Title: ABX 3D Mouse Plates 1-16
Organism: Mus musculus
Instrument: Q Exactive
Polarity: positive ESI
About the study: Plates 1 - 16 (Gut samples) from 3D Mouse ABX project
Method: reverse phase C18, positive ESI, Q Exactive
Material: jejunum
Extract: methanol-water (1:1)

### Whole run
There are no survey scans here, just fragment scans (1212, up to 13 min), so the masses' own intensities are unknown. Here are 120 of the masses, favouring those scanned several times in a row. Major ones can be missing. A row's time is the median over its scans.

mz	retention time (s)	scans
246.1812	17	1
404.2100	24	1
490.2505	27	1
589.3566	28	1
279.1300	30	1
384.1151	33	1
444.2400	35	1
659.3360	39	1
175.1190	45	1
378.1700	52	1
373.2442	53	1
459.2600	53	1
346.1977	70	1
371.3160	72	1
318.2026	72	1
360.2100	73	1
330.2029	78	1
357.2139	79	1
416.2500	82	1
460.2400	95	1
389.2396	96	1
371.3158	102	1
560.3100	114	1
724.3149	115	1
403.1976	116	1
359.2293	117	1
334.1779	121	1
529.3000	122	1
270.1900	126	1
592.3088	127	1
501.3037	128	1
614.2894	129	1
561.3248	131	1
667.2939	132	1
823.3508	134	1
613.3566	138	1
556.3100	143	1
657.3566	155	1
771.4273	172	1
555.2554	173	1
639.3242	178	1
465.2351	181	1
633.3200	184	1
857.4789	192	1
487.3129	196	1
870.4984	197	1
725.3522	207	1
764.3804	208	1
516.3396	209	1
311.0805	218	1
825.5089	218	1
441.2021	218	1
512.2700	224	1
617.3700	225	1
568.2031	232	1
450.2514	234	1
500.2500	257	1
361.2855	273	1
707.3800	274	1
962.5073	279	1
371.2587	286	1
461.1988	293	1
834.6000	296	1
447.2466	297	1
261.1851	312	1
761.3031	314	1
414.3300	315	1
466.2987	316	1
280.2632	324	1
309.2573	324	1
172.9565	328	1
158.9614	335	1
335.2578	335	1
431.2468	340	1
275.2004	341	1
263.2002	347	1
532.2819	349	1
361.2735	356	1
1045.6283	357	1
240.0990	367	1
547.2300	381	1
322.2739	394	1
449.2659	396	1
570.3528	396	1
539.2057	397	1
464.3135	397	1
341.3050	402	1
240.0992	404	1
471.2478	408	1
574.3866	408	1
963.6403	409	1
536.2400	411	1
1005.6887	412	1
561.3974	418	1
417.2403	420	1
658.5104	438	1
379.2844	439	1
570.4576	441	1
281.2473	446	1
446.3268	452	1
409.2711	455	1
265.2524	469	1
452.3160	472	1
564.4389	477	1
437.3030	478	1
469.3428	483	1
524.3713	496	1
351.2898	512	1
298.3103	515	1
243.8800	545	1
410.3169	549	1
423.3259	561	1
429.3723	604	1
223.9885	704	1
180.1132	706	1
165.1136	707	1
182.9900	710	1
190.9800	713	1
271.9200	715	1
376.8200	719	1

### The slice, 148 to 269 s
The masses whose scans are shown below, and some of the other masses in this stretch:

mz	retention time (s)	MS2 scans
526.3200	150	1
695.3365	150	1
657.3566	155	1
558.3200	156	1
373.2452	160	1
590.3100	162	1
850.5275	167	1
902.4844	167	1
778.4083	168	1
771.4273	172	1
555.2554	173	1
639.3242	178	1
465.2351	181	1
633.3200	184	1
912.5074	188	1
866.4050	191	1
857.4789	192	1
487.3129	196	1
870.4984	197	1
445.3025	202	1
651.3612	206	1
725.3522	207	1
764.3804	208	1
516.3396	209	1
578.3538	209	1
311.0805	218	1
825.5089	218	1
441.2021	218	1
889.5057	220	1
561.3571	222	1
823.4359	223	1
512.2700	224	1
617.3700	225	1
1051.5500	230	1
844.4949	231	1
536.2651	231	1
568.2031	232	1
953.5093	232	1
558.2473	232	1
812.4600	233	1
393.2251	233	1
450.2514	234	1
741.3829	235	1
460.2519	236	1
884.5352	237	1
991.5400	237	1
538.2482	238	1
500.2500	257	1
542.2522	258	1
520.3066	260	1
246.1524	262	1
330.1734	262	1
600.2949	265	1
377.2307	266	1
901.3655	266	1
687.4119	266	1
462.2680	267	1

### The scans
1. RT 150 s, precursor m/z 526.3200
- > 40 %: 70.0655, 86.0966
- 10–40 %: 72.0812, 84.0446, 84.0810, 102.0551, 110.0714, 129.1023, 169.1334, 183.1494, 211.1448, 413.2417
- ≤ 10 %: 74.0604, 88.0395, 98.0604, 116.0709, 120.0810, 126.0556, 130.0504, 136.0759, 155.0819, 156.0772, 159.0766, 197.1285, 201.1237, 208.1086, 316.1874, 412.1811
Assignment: Small ions: 159.0766 C6H11N2O3+, 156.0772 C6H10N3O2+, 155.0819 C7H11N2O2+, 136.0759 C8H10NO+, 130.0504 C5H8NO3+, 120.0810 C8H10N+, 116.0709 C5H10NO2+, 110.0714 C5H8N3+, 102.0551 C4H8NO2+, 98.0604 C5H8NO+, 88.0395 C3H6NO2+, 86.0966 C5H12N+, 84.0810 C5H10N+, 84.0446 C4H6NO+, 74.0604 C3H8NO+, 72.0812 C4H10N+, 70.0655 C4H8N+. Often a marker: 110.0714 (histidine immonium), 86.0966 (leucine or isoleucine immonium), 84.0810 (lysine or pipecolate immonium); isomers are possible.

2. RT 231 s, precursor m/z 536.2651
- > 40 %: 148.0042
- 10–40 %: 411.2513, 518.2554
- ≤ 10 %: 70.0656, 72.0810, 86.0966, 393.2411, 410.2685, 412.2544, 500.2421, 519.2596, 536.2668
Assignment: [M+Na]+ of C26H43NO7S; a weak lead is CC(CCC(=O)NCCS(=O)(=O)O)C1CCC2C3C(O)CC4CC(O)CCC4(C)C3CC(=O)C12C or something close to it. Class: Steroids and steroid derivatives.
Annotated peaks: 536.2668 C26H43NNaO7S+ (precursor) | 518.2554 C26H41NNaO6S+ (H2O lost) | 411.2513 C24H36NaO4+ (C2H7NO3S lost) | 148.0042 C2H7NNaO3S+

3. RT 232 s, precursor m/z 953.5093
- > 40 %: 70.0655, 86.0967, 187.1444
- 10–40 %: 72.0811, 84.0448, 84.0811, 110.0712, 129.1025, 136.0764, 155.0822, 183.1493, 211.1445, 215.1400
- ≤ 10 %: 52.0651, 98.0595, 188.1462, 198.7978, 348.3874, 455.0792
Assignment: Best ion formula, uncertain: C44H70N10NaO12+. This ion alone may not settle the call.
Annotated peaks: 211.1445 C11H19N2O2+ | 187.1444 C9H19N2O2+ | 183.1493 C10H19N2O+ | 155.0822 C7H11N2O2+ | 136.0764 C8H10NO+ | 110.0712 C5H8N3+ | 98.0595 C5H8NO+ | 86.0967 C5H12N+ | 84.0811 C5H10N+ | 84.0448 C4H6NO+ | 72.0811 C4H10N+ | 70.0655 C4H8N+

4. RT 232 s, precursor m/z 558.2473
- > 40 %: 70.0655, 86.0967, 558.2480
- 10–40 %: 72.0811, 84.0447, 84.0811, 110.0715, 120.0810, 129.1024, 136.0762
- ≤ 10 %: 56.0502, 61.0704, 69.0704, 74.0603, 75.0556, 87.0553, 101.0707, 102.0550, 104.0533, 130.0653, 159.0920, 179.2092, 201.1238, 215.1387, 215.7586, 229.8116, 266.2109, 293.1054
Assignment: Appears at about the same time as scan 2, and the two masses fit one molecule, C26H43NO7S, as [M+Na]+ there and [M+2Na-H]+ here. Without that clue: Small ions: 159.0920 C10H11N2+, 136.0762 C8H10NO+, 130.0653 C9H8N+, 120.0810 C8H10N+, 110.0715 C5H8N3+, 102.0550 C4H8NO2+, 86.0967 C5H12N+, 84.0811 C5H10N+, 84.0447 C4H6NO+, 72.0811 C4H10N+, 70.0655 C4H8N+. Often a marker: 120.0810 (phenylalanine immonium), 110.0715 (histidine immonium), 86.0967 (leucine or isoleucine immonium); isomers are possible.

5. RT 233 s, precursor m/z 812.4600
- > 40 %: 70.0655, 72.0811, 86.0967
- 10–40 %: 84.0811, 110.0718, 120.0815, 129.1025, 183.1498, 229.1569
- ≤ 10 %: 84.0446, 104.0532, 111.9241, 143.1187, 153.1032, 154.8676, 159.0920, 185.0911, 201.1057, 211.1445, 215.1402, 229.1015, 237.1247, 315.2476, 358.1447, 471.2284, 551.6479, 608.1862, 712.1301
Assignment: Small ions: 159.0920 C10H11N2+, 120.0815 C8H10N+, 110.0718 C5H8N3+, 86.0967 C5H12N+, 84.0811 C5H10N+, 84.0446 C4H6NO+, 72.0811 C4H10N+, 70.0655 C4H8N+. Often a marker: 120.0815 (phenylalanine immonium), 110.0718 (histidine immonium), 86.0967 (leucine or isoleucine immonium); isomers are possible.

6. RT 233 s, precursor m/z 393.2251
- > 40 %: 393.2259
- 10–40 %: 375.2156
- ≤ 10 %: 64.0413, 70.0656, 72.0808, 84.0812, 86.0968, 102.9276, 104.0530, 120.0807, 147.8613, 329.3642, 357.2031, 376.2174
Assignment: Losses from the precursor: H2O to 375.2156. Small ions: 120.0807 C8H10N+, 86.0968 C5H12N+, 70.0656 C4H8N+. Often a marker: 86.0968 (leucine or isoleucine immonium), 70.0656 (proline immonium); isomers are possible.

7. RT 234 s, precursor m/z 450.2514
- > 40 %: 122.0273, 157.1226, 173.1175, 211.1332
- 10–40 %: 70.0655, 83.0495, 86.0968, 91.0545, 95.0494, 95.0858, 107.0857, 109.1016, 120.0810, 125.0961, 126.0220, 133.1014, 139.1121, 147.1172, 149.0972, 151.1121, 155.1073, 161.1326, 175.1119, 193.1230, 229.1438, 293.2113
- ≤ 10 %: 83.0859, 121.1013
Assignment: Ion C21H40NO7S+, likely [M+H]+ of C21H39NO7S; structure open. A better scan would help confirm this.
Annotated peaks: 293.2113 C18H29O3+ | 229.1438 C12H21O4+ | 211.1332 C12H19O3+ | 193.1230 C12H17O2+ | 175.1119 C12H15O+ | 173.1175 C9H17O3+ | 161.1326 C12H17+ | 157.1226 C9H17O2+ | 155.1073 C9H15O2+ | 151.1121 C10H15O+ | 149.0972 C10H13O+ | 147.1172 C11H15+ | 139.1121 C9H15O+ | 133.1014 C10H13+ | 126.0220 C2H8NO3S+ | 125.0961 C8H13O+ | 122.0273 C3H8NO2S+ | 121.1013 C9H13+ | 120.0810 C8H10N+ | 109.1016 C8H13+ | 107.0857 C8H11+ | 95.0858 C7H11+ | 95.0494 C6H7O+ | 91.0545 C7H7+ | 86.0968 C5H12N+ | 83.0859 C6H11+ | 83.0495 C5H7O+ | 70.0655 C4H8N+

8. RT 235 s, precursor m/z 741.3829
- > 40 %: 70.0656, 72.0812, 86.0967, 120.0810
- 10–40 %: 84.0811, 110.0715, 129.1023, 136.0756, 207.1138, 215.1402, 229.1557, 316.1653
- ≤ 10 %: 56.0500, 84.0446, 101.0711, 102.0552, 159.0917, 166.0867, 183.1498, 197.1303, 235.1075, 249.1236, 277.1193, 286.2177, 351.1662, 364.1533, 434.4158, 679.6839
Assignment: Small ions: 166.0867 C9H12NO2+, 159.0917 C10H11N2+, 136.0756 C8H10NO+, 120.0810 C8H10N+, 110.0715 C5H8N3+, 86.0967 C5H12N+, 84.0811 C5H10N+, 84.0446 C4H6NO+, 72.0812 C4H10N+, 70.0656 C4H8N+. Often a marker: 120.0810 (phenylalanine immonium), 110.0715 (histidine immonium), 86.0967 (leucine or isoleucine immonium); isomers are possible.

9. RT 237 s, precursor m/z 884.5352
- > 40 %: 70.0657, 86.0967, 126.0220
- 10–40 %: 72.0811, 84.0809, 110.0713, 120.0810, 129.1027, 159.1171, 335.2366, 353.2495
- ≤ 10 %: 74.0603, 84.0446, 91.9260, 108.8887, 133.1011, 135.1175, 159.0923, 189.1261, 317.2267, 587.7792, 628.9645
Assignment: Best ion formula, uncertain: C42H82N3O12S2+. This ion alone may not settle the call.
Annotated peaks: 353.2495 C19H35N3OS+• | 159.1171 C12H15+ | 159.0923 C10H11N2+ | 135.1175 C10H15+ | 133.1011 C10H13+ | 126.0220 C2H8NO3S+ | 120.0810 C8H10N+ | 110.0713 C5H8N3+ | 86.0967 C5H12N+ | 84.0809 C5H10N+ | 84.0446 C4H6NO+ | 74.0603 C3H8NO+ | 72.0811 C4H10N+ | 70.0657 C4H8N+

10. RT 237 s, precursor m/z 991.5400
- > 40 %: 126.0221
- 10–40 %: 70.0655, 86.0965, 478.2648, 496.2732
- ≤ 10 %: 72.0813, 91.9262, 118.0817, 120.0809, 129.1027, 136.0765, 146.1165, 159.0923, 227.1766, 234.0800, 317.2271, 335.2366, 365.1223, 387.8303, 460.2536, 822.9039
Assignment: Best ion formula, uncertain: C52H83N2O12S2+. A better scan would help confirm this.
Annotated peaks: 496.2732 C26H42NO6S+ | 234.0800 C9H16NO4S+ | 227.1766 C12H23N2O2+ | 159.0923 C10H11N2+ | 136.0765 C8H10NO+ | 126.0221 C2H8NO3S+ | 120.0809 C8H10N+ | 86.0965 C5H12N+ | 72.0813 C4H10N+ | 70.0655 C4H8N+

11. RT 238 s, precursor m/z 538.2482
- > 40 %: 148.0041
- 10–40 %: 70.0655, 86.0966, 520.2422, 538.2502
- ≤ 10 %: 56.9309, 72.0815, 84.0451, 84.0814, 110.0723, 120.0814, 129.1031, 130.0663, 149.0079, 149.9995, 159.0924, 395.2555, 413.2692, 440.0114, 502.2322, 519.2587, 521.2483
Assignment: Small ions: 120.0814 C8H10N+, 86.0966 C5H12N+, 72.0815 C4H10N+, 70.0655 C4H8N+. Often a marker: 86.0966 (leucine or isoleucine immonium); isomers are possible.

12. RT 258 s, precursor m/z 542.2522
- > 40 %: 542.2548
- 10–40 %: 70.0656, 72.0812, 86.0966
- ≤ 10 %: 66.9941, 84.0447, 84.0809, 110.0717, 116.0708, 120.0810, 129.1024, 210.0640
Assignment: Small ions: 120.0810 C8H10N+, 116.0708 C5H10NO2+, 110.0717 C5H8N3+, 86.0966 C5H12N+, 84.0809 C5H10N+, 84.0447 C4H6NO+, 72.0812 C4H10N+, 70.0656 C4H8N+. Often a marker: 120.0810 (phenylalanine immonium), 110.0717 (histidine immonium), 86.0966 (leucine or isoleucine immonium); isomers are possible.

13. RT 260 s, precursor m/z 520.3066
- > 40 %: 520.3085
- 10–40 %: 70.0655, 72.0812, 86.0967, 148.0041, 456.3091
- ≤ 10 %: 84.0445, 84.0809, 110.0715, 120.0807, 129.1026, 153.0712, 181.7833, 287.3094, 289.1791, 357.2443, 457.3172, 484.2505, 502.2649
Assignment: Ion C27H47NNaO5S+, likely [M+Na]+ of C27H47NO5S; structure open.
Chance of each structure for C27H47NO5S [M+Na]+: CC1CCC2(C)C(C1)CC(O)C1C2CCC2(C)C(C(C)CCC(=O)NCCS(=O)(=O)O)CCC12, p=0.08 | CC(CCC(=O)NCCS(=O)(=O)O)C1CCC2C1(C)CCC1C3(C)CCCCC3CC(O)C12C, p=0.07 | COC1CCC2(C)C(CCC3C2CCC2(C)C(C(C)CCC(=O)NCCS(=O)(=O)O)CCC32)C1 (in silico), p=0.07 | CC(CCCC(=O)NCCS(=O)(=O)O)C1CCC2C3CCC4CC(O)CCC4(C)C3CCC12C (in silico), p=0.04 | CC(CC(C)C1CCC2C3CCC4CC(O)CCC4(C)C3CCC12C)C(=O)NCCS(=O)(=O)O, p=0.04 | other, p=0.70
Annotated peaks: 520.3085 C27H47NNaO5S+ (precursor) | 456.3091 C26H43NNaO4+ (CH4OS lost) | 357.2443 C18H38NaO3S+ (C9H9NO2 lost) | 289.1791 C18H25O3+ | 153.0712 C7H14NaS+ | 120.0807 C8H10N+ | 86.0967 C5H12N+ | 84.0809 C5H10N+ | 84.0445 C4H6NO+ | 72.0812 C4H10N+ | 70.0655 C4H8N+

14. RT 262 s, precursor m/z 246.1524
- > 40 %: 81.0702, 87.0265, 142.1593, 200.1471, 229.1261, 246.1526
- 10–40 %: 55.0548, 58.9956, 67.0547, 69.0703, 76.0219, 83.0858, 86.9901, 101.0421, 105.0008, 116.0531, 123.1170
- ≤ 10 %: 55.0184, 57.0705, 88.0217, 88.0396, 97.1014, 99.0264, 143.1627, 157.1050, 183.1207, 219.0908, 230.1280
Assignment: [M+H]+ of C12H23NO2S, probably 2-octyl-1,3-thiazolidine-4-carboxylic acid, CCCCCCCCC1NC(C(=O)O)CS1. Class: Carboxylic acids and derivatives.
Chance of each structure for C12H23NO2S [M+H]+: 2-octyl-1,3-thiazolidine-4-carboxylic acid, CCCCCCCCC1NC(C(=O)O)CS1, p=0.70 | other, p=0.30
Annotated peaks: 246.1526 C12H24NO2S+ (precursor) | 229.1261 C12H21O2S+ (NH3 lost) | 200.1471 C11H22NS+ (CH2O2 lost) | 183.1207 C11H19S+ (CH5NO2 lost) | 157.1050 C9H17S+ (C3H7NO2 lost) | 142.1593 C9H20N+ (C3H4O2S lost) | 123.1170 C9H15+ (C3H9NO2S lost) | 116.0531 C5H10NS+ (C7H14O2 lost) | 105.0008 C3H5O2S+ (C9H19N lost) | 101.0421 C5H9S+ (C7H15NO2 lost) | 99.0264 C5H7S+ (C7H17NO2 lost) | 97.1014 C7H13+ (C5H11NO2S lost) | 88.0396 C3H6NO2+ (C9H18S lost) | 87.0265 C4H7S+ (C8H17NO2 lost) | 86.9901 C3H3OS+ (C9H21NO lost) | 83.0858 C6H11+ (C6H13NO2S lost) | 81.0702 C6H9+ (C6H15NO2S lost) | 76.0219 C2H6NS+ (C10H18O2 lost) | 69.0703 C5H9+ (C7H15NO2S lost) | 67.0547 C5H7+ (C7H17NO2S lost) | 58.9956 C2H3S+ (C10H21NO2 lost) | 57.0705 C4H9+ (C8H15NO2S lost) | 55.0548 C4H7+ (C8H17NO2S lost) | 55.0184 C3H3O+ (C9H21NOS lost)

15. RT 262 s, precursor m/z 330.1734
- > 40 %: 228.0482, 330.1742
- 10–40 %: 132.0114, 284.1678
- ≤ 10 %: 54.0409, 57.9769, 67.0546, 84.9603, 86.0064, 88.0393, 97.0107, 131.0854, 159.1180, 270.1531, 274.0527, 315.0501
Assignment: Best ion formula, uncertain: C16H28NO4S+. A better scan would help confirm this.

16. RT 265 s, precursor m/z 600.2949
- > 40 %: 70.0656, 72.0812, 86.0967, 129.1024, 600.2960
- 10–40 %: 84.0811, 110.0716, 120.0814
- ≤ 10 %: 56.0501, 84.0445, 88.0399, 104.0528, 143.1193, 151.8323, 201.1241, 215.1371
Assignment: Small ions: 120.0814 C8H10N+, 110.0716 C5H8N3+, 88.0399 C3H6NO2+, 86.0967 C5H12N+, 84.0811 C5H10N+, 84.0445 C4H6NO+, 72.0812 C4H10N+, 70.0656 C4H8N+, 56.0501 C3H6N+. Often a marker: 86.0967 (leucine or isoleucine immonium), 84.0811 (lysine or pipecolate immonium), 70.0656 (proline immonium); isomers are possible. Ranked ion formulas (unconfirmed): C28H46N3O9S+ 0.22.

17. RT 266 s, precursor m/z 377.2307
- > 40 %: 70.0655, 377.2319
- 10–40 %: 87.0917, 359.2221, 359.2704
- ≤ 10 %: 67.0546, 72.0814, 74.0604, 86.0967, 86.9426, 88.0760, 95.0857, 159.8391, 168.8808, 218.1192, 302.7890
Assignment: Small ions: 95.0857 C7H11+, 88.0760 C4H10NO+, 87.0917 C4H11N2+, 86.0967 C5H12N+, 74.0604 C3H8NO+, 72.0814 C4H10N+, 70.0655 C4H8N+, 67.0546 C5H7+. Often a marker: 70.0655 (proline immonium); isomers are possible.

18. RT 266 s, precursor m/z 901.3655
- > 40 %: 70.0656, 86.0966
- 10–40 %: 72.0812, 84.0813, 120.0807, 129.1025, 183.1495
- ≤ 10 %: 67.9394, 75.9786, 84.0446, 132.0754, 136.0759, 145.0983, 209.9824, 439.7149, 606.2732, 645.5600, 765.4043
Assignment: Best ion formula, uncertain: C48H54N4NaO12+. This ion alone may not settle the call.
Annotated peaks: 606.2732 C38H37N3NaO3+ | 183.1495 C10H19N2O+ | 136.0759 C8H10NO+ | 120.0807 C8H10N+ | 86.0966 C5H12N+ | 84.0813 C5H10N+ | 84.0446 C4H6NO+ | 72.0812 C4H10N+ | 70.0656 C4H8N+

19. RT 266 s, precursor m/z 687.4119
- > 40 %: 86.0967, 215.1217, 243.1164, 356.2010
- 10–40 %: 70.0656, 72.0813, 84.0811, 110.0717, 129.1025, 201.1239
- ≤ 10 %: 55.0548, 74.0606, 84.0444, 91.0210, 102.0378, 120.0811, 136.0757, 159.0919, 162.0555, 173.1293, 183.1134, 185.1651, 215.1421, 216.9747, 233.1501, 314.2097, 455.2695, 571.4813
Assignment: Small ions: 120.0811 C8H10N+, 110.0717 C5H8N3+, 86.0967 C5H12N+, 84.0811 C5H10N+, 74.0606 C3H8NO+, 72.0813 C4H10N+, 70.0656 C4H8N+. Often a marker: 86.0967 (leucine or isoleucine immonium), 70.0656 (proline immonium); isomers are possible.

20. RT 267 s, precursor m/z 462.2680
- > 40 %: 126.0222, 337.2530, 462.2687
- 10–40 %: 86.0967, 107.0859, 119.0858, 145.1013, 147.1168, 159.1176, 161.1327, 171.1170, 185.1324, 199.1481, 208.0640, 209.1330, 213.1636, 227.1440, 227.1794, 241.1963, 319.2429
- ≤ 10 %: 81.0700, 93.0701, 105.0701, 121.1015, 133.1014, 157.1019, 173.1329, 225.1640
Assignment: Best ion formula, uncertain: C26H40NO4S+.
Annotated peaks: 462.2687 C26H40NO4S+ (precursor) | 337.2530 C24H33O+ (C2H7NO3S lost) | 319.2429 C24H31+ | 241.1963 C18H25+ | 227.1794 C17H23+ | 227.1440 C16H19O+ | 225.1640 C17H21+ | 213.1636 C16H21+ | 209.1330 C16H17+ | 208.0640 C7H14NO4S+ | 199.1481 C15H19+ | 185.1324 C14H17+ | 173.1329 C13H17+ | 171.1170 C13H15+ | 161.1327 C12H17+ | 159.1176 C12H15+ | 157.1019 C12H13+ | 147.1168 C11H15+ | 145.1013 C11H13+ | 133.1014 C10H13+ | 126.0222 C2H8NO3S+ | 121.1015 C9H13+ | 119.0858 C9H11+ | 107.0859 C8H11+ | 105.0701 C8H9+ | 93.0701 C7H9+ | 86.0967 C5H12N+ | 81.0700 C6H9+

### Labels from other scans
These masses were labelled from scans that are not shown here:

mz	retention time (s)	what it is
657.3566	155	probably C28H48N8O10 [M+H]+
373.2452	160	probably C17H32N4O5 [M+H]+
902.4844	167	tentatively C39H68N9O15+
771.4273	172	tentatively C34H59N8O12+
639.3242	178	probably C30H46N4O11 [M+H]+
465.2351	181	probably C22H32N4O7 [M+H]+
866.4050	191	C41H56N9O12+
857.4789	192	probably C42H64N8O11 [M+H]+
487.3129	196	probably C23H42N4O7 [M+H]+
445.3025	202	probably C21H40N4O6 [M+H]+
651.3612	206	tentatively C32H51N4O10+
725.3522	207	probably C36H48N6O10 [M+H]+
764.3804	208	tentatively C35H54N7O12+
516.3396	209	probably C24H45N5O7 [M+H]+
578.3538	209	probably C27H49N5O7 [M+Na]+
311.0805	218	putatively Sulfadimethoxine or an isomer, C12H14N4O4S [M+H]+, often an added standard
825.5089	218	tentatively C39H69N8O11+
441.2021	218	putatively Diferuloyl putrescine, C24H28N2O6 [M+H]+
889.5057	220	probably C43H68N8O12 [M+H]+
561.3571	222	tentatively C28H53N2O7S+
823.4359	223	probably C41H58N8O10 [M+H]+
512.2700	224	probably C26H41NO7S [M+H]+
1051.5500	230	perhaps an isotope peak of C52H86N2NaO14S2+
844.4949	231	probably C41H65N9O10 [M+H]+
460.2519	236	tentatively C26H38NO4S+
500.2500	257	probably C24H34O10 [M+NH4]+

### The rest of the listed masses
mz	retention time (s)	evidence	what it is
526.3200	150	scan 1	unlabelled
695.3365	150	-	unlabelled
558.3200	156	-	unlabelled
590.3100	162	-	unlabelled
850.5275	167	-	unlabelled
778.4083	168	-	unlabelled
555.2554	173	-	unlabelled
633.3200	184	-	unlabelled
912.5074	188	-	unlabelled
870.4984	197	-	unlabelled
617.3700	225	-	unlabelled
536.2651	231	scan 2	tentatively CC(CCC(=O)NCCS(=O)(=O)O)C1CCC2C3C(O)CC4CC(O)CCC4(C)C3CC(=O)C12C or an isomer, C26H43NO7S [M+Na]+
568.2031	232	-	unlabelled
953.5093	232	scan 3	tentatively C44H70N10NaO12+
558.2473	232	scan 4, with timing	probably [M+2Na-H]+ of the molecule that gives 536.2651 (C26H43NO7S)
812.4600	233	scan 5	unlabelled
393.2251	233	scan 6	unlabelled
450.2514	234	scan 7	probably C21H39NO7S [M+H]+
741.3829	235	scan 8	unlabelled
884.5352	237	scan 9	tentatively C42H82N3O12S2+
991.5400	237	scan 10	tentatively C52H83N2O12S2+
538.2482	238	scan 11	unlabelled
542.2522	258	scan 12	unlabelled
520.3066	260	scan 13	probably C27H47NO5S [M+Na]+
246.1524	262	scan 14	likely 2-octyl-1,3-thiazolidine-4-carboxylic acid, C12H23NO2S [M+H]+
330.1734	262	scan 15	tentatively C16H28NO4S+
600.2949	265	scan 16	unlabelled
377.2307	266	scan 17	unlabelled
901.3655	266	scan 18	tentatively C48H54N4NaO12+
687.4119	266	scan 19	unlabelled
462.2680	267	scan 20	tentatively C26H40NO4S+

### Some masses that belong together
- At 231 s, 2 masses probably come from one molecule, tentatively CC(CCC(=O)NCCS(=O)(=O)O)C1CCC2C3C(O)CC4CC(O)CCC4(C)C3CC(=O)C12C or an isomer (C26H43NO7S): 536.2651 [M+Na]+ and 558.2473 [M+2Na-H]+.